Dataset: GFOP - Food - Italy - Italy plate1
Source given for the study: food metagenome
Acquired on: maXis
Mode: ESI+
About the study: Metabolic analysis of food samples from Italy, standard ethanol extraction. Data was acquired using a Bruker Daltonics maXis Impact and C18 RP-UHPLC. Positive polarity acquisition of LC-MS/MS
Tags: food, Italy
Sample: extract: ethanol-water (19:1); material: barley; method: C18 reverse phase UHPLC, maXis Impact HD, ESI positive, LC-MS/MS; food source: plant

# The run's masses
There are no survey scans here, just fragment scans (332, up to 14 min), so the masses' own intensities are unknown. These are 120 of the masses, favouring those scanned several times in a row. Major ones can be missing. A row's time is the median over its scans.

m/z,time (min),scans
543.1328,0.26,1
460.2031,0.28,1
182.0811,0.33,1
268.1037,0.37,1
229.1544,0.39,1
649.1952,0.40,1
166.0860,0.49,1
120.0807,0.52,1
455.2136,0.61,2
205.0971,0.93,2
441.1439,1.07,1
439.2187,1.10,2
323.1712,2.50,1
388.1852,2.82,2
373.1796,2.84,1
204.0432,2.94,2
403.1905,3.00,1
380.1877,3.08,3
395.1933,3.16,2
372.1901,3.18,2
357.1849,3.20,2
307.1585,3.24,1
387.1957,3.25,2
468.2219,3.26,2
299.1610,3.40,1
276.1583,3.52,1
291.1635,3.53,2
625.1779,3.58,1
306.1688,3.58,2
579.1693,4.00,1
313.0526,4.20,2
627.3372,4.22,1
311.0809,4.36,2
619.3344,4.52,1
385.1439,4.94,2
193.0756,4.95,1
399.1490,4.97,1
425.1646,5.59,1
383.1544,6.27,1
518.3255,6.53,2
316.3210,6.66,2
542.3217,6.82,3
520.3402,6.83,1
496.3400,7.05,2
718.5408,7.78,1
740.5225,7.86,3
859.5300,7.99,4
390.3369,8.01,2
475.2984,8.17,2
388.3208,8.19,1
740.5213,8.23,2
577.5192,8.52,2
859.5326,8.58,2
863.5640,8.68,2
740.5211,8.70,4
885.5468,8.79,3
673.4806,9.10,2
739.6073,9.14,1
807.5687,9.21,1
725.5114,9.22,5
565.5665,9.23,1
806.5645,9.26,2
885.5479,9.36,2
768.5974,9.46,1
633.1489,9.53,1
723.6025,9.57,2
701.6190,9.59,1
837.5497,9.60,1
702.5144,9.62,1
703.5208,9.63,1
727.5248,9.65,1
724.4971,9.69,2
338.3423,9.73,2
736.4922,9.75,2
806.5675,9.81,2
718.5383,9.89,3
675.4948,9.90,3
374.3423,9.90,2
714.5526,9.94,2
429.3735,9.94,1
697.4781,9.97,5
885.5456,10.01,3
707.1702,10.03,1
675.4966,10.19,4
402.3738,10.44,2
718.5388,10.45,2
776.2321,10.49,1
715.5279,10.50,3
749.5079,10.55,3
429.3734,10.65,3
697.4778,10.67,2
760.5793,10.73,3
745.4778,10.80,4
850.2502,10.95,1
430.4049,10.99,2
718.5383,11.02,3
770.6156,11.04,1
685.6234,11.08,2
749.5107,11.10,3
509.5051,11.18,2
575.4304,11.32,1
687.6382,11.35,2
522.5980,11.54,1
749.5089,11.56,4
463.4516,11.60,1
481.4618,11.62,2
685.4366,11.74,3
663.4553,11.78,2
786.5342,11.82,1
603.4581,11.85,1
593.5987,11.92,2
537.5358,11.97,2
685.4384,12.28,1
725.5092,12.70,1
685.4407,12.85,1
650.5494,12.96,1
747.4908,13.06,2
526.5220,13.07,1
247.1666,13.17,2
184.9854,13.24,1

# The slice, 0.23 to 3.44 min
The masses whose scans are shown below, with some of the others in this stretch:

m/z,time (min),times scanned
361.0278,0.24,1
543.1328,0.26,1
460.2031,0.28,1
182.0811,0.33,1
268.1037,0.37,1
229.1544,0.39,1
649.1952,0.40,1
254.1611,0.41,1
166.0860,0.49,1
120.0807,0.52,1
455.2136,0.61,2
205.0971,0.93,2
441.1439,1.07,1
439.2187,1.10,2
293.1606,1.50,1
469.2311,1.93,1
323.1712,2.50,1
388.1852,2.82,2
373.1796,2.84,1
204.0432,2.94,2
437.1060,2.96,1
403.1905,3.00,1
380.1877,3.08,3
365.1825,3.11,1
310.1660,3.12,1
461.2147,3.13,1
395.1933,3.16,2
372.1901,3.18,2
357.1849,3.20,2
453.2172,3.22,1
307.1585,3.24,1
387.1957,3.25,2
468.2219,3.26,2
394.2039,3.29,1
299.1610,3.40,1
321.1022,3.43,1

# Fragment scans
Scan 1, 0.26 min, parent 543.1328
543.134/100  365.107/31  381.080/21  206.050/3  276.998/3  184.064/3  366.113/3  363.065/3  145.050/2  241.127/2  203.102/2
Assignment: C21H28NaO15+; most likely C21H28O15 as [M+Na]+. No structure assigned.
Peak assignments: 145.050 = C6H9O4+; 381.080 = C15H18NaO10+; 543.134 = precursor

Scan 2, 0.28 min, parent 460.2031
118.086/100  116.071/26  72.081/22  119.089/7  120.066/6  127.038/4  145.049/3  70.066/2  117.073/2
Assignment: By mass alone: 120.066 C4H10NO3+, 118.086 C5H12NO2+, 116.071 C5H10NO2+, 72.081 C4H10N+. No formula scored well. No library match.

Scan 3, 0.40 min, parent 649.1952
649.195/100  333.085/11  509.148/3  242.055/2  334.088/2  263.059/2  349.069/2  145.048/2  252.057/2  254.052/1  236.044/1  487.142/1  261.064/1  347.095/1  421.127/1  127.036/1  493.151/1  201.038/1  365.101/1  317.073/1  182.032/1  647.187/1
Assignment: The ion is C25H38NaO18+.

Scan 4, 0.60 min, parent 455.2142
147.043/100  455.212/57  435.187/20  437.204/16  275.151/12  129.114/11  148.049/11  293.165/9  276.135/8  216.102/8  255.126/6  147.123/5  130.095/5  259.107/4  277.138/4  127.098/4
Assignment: C20H31N4O8+; most likely C20H30N4O8 as [M+H]+. No structure assigned.
Peak assignments: 127.098 = C5H11N4+; 129.114 = C5H13N4+; 147.043 = C9H7O2+; 216.102 = C13H14NO2+; 259.107 = C14H15N2O3+; 275.151 = C14H19N4O2+; 276.135 = C14H18N3O3+; 293.165 = C19H21N2O+; 437.204 = C20H29N4O7+ loss of H2O; 455.212 = precursor

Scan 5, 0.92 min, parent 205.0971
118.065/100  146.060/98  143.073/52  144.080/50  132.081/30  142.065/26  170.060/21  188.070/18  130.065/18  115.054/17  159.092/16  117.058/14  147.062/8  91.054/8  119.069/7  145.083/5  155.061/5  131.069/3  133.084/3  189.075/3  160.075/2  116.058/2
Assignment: C11H12N2O2, seen as [M+H]+. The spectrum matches Tryptophan, NC(Cc1c[nH]c2ccccc12)C(=O)O (MSI level 2).
Peak assignments: 91.054 = C7H7+; 115.054 = C9H7+ loss of C2H6N2O2; 117.058 = C8H7N+•; 118.065 = C8H8N+ (*c1c[nH]c2ccccc12); 130.065 = C9H8N+ indolylmethyl (quinolinium); 132.081 = C9H10N+ (*Cc1c[nH]c2ccccc12); 142.065 = C10H8N+ loss of CH5NO2; 143.073 = C10H9N+•; 144.080 = C10H10N+ loss of CH3NO2; 146.060 = C9H8NO+ loss of C2H5NO; 159.092 = C10H11N2+ tryptophan immonium; 170.060 = C11H8NO+ loss of H2O + NH3; 188.070 = C11H10NO2+ loss of NH3

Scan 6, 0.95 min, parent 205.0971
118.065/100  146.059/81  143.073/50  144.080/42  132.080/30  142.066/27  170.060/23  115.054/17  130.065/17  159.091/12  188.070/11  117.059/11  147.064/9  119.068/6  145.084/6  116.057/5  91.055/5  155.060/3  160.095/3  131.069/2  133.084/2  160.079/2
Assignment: Neutral formula C11H12N2O2 ([M+H]+); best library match Tryptophan, SMILES c1ccc2c(CC(N)C(=O)O)c[nH]c2c1.
Peak assignments: 91.055 = C7H7+; 115.054 = C9H7+ loss of C2H6N2O2; 118.065 = C8H8N+ (*c1c[nH]c2ccccc12); 130.065 = C9H8N+ indolylmethyl (quinolinium); 132.080 = C9H10N+ (*Cc1c[nH]c2ccccc12); 142.066 = C10H8N+ loss of CH5NO2; 143.073 = C10H9N+•; 144.080 = C10H10N+ loss of CH3NO2; 146.059 = C9H8NO+ loss of C2H5NO; 159.091 = C10H11N2+ tryptophan immonium; 170.060 = C11H8NO+ loss of H2O + NH3; 188.070 = C11H10NO2+ loss of NH3

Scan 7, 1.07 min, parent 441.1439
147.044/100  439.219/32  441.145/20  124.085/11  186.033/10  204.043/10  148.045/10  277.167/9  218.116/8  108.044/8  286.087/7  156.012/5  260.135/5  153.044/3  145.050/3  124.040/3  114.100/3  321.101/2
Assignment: [M+H]+ of C18H24N4O7S; best candidate, uncertain: Cc1cc(C)nc(NS(=O)(=O)c2ccc(NC3OC(CO)C(O)C(O)C3O)cc2)n1. Likely class: Benzene and substituted derivatives. A better scan would help confirm this.
Ranked candidates for C18H24N4O7S [M+H]+: Cc1cc(C)nc(NS(=O)(=O)c2ccc(NC3OC(CO)C(O)C(O)C3O)cc2)n1 0.70; not listed 0.30
Peak assignments: 108.044 = C6H6NO+; 147.044 = C9H7O2+; 156.012 = C6H6NO2S+; 186.033 = C6H8N3O2S+; 286.087 = C11H16N3O4S+; 441.145 = precursor

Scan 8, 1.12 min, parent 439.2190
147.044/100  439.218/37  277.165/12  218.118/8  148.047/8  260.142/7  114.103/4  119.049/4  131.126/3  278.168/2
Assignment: C20H31N4O7+; most likely C20H30N4O7 as [M+H]+. No structure assigned. Likely class: Organooxygen compounds.
Ranked candidates for C20H30N4O7 [M+H]+: N=C(N)NCCCCNC(=O)C=Cc1ccc(OC2OC(CO)C(O)C(O)C2O)cc1 (in silico) 0.21; not listed 0.79
Peak assignments: 114.103 = C5H12N3+; 147.044 = C9H7O2+; 218.118 = C13H16NO2+; 277.165 = C14H21N4O2+; 439.218 = precursor

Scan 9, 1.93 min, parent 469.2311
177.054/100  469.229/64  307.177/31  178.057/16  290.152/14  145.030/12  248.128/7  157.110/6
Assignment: C21H33N4O8+; most likely C21H32N4O8 as [M+H]+. No structure assigned.
Peak assignments: 177.054 = C10H9O3+; 248.128 = C14H18NO3+; 307.177 = C15H23N4O3+; 469.229 = precursor

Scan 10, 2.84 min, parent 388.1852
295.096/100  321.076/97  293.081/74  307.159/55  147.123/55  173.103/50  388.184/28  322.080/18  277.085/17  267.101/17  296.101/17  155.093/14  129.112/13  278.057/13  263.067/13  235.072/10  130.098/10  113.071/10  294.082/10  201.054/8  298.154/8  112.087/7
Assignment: By mass alone: 173.103 C6H13N4O2+, 147.123 C5H15N4O+, 113.071 C5H9N2O+. No formula scored well. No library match.

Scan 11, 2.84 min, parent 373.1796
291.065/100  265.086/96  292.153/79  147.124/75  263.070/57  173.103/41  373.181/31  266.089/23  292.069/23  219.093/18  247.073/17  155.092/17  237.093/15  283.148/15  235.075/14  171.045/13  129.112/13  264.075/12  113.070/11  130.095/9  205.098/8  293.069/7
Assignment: By mass alone: 173.103 C6H13N4O2+, 155.092 C6H11N4O+, 147.124 C5H15N4O+. No formula scored well. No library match.

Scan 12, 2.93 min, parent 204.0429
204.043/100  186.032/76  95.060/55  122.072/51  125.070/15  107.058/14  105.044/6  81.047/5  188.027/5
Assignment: C6H10N3O3S+; most likely C6H9N3O3S as [M+H]+. No structure assigned.
Peak assignments: 95.060 = C5H7N2+; 105.044 = C6H5N2+; 122.072 = C6H8N3+ loss of H2O3S; 186.032 = C6H8N3O2S+ loss of H2O; 204.043 = precursor

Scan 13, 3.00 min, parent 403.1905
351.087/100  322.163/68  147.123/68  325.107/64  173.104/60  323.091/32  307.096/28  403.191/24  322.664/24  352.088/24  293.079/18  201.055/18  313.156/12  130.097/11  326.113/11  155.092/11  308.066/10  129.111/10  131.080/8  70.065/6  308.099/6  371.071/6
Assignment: By mass alone: 155.092 C6H11N4O+, 147.123 C5H15N4O+, 130.097 C5H12N3O+, 70.065 C4H8N+. No formula scored well. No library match.

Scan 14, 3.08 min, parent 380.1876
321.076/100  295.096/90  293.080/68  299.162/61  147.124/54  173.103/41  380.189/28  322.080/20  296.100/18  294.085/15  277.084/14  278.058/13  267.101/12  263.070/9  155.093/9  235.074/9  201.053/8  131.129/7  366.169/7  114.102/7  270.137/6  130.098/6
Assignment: By mass alone: 173.103 C6H13N4O2+, 155.093 C6H11N4O+, 147.124 C5H15N4O+, 131.129 C5H15N4+, 114.102 C5H12N3+. No formula scored well. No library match.

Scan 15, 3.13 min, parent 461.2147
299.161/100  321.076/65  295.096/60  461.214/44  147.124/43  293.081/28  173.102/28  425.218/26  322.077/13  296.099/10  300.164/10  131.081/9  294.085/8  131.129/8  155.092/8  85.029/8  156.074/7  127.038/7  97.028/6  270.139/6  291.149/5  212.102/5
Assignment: Losses from the precursor: C6H10O5 to 299.161. By mass alone: 155.092 C6H11N4O+, 147.124 C5H15N4O+, 131.129 C5H15N4+, 131.081 C5H11N2O2+, 85.029 C4H5O2+. No formula scored well. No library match.

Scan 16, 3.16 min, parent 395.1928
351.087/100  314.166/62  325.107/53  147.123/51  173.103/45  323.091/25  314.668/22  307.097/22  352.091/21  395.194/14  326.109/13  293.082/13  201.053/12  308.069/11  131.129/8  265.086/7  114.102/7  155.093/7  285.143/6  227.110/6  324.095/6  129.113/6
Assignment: By mass alone: 173.103 C6H13N4O2+, 131.129 C5H15N4+, 129.113 C5H13N4+, 114.102 C5H12N3+. No formula scored well. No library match.

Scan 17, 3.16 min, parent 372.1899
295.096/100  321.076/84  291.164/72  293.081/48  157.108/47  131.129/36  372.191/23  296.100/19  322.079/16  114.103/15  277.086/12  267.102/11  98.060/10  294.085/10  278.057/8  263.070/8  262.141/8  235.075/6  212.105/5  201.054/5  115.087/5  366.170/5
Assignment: By mass alone: 157.108 C6H13N4O+, 131.129 C5H15N4+, 98.060 C5H8NO+. No formula scored well. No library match.

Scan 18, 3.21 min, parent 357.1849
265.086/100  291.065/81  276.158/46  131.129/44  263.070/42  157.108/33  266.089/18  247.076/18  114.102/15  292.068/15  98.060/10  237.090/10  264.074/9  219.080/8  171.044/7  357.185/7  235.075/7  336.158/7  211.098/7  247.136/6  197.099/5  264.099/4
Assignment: By mass alone: 131.129 C5H15N4+, 114.102 C5H12N3+, 98.060 C5H8NO+. No formula scored well. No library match.

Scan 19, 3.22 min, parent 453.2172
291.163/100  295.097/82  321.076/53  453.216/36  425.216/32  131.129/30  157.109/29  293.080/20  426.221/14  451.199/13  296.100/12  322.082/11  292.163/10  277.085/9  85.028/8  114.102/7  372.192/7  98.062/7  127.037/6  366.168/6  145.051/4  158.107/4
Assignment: Losses from the precursor: C6H10O5 to 291.163. By mass alone: 131.129 C5H15N4+, 114.102 C5H12N3+, 85.028 C4H5O2+. No formula scored well. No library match.

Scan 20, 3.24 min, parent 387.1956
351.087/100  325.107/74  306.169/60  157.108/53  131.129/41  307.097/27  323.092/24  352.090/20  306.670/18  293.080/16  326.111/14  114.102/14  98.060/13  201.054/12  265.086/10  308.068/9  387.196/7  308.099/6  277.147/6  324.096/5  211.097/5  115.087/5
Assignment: By mass alone: 131.129 C5H15N4+, 115.087 C5H11N2O+, 114.102 C5H12N3+. No formula scored well. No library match.

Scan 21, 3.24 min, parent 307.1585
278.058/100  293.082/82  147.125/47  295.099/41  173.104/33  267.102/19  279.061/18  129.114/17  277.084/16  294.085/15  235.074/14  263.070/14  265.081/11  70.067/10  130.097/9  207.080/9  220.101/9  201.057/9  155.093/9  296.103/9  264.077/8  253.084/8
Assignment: Reads as metal adduct ion.

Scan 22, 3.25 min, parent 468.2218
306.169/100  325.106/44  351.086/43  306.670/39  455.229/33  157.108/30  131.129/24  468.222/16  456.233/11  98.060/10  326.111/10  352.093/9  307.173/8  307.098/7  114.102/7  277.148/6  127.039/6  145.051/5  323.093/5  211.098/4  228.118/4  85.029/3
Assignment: Losses from the precursor: C6H10O5 to 306.169. By mass alone: 131.129 C5H15N4+, 114.102 C5H12N3+. No formula scored well. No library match.

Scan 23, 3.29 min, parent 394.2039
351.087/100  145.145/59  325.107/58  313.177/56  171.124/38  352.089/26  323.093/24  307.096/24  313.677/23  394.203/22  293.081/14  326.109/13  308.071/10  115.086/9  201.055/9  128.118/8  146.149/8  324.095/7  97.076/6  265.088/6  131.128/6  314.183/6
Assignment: By mass alone: 145.145 C6H17N4+, 128.118 C6H14N3+, 115.086 C5H11N2O+, 97.076 C5H9N2+. No formula scored well. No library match.

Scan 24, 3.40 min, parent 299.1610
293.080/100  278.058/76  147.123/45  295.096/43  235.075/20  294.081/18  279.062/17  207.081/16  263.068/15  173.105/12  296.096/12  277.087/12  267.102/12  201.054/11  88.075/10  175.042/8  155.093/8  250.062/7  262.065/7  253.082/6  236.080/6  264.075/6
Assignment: By mass alone: 147.123 C5H15N4O+, 88.075 C4H10NO+. No formula scored well. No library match.

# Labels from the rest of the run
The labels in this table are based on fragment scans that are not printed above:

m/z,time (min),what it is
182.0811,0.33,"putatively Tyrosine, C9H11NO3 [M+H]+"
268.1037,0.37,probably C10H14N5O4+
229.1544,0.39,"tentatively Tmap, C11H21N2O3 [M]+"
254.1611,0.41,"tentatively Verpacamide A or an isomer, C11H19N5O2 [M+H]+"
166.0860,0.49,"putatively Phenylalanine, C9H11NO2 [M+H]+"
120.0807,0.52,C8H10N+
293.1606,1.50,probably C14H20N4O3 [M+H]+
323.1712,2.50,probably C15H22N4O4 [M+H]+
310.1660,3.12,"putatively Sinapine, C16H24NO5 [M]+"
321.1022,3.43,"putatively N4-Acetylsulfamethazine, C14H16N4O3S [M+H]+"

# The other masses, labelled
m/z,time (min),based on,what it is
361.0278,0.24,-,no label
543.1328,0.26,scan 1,probably C21H28O15 [M+Na]+
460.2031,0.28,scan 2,no label
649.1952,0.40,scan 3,probably C25H38NaO18+
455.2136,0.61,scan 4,probably C20H30N4O8 [M+H]+
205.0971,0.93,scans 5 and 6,"putatively Tryptophan, C11H12N2O2 [M+H]+"
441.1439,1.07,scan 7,"tentatively Cc1cc(C)nc(NS(=O)(=O)c2ccc(NC3OC(CO)C(O)C(O)C3O)cc2)n1, C18H24N4O7S [M+H]+"
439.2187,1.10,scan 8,probably C20H30N4O7 [M+H]+
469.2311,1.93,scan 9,probably C21H32N4O8 [M+H]+
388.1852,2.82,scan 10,no label
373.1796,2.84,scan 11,no label
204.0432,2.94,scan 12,probably C6H9N3O3S [M+H]+
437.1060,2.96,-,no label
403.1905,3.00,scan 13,no label
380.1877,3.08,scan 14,no label
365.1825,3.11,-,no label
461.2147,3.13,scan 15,no label
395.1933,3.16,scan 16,no label
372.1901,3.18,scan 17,no label
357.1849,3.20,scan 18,no label
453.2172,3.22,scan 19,no label
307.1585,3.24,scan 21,probably a metal adduct ion
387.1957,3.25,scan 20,no label
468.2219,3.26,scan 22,no label
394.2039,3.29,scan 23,no label
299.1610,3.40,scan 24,no label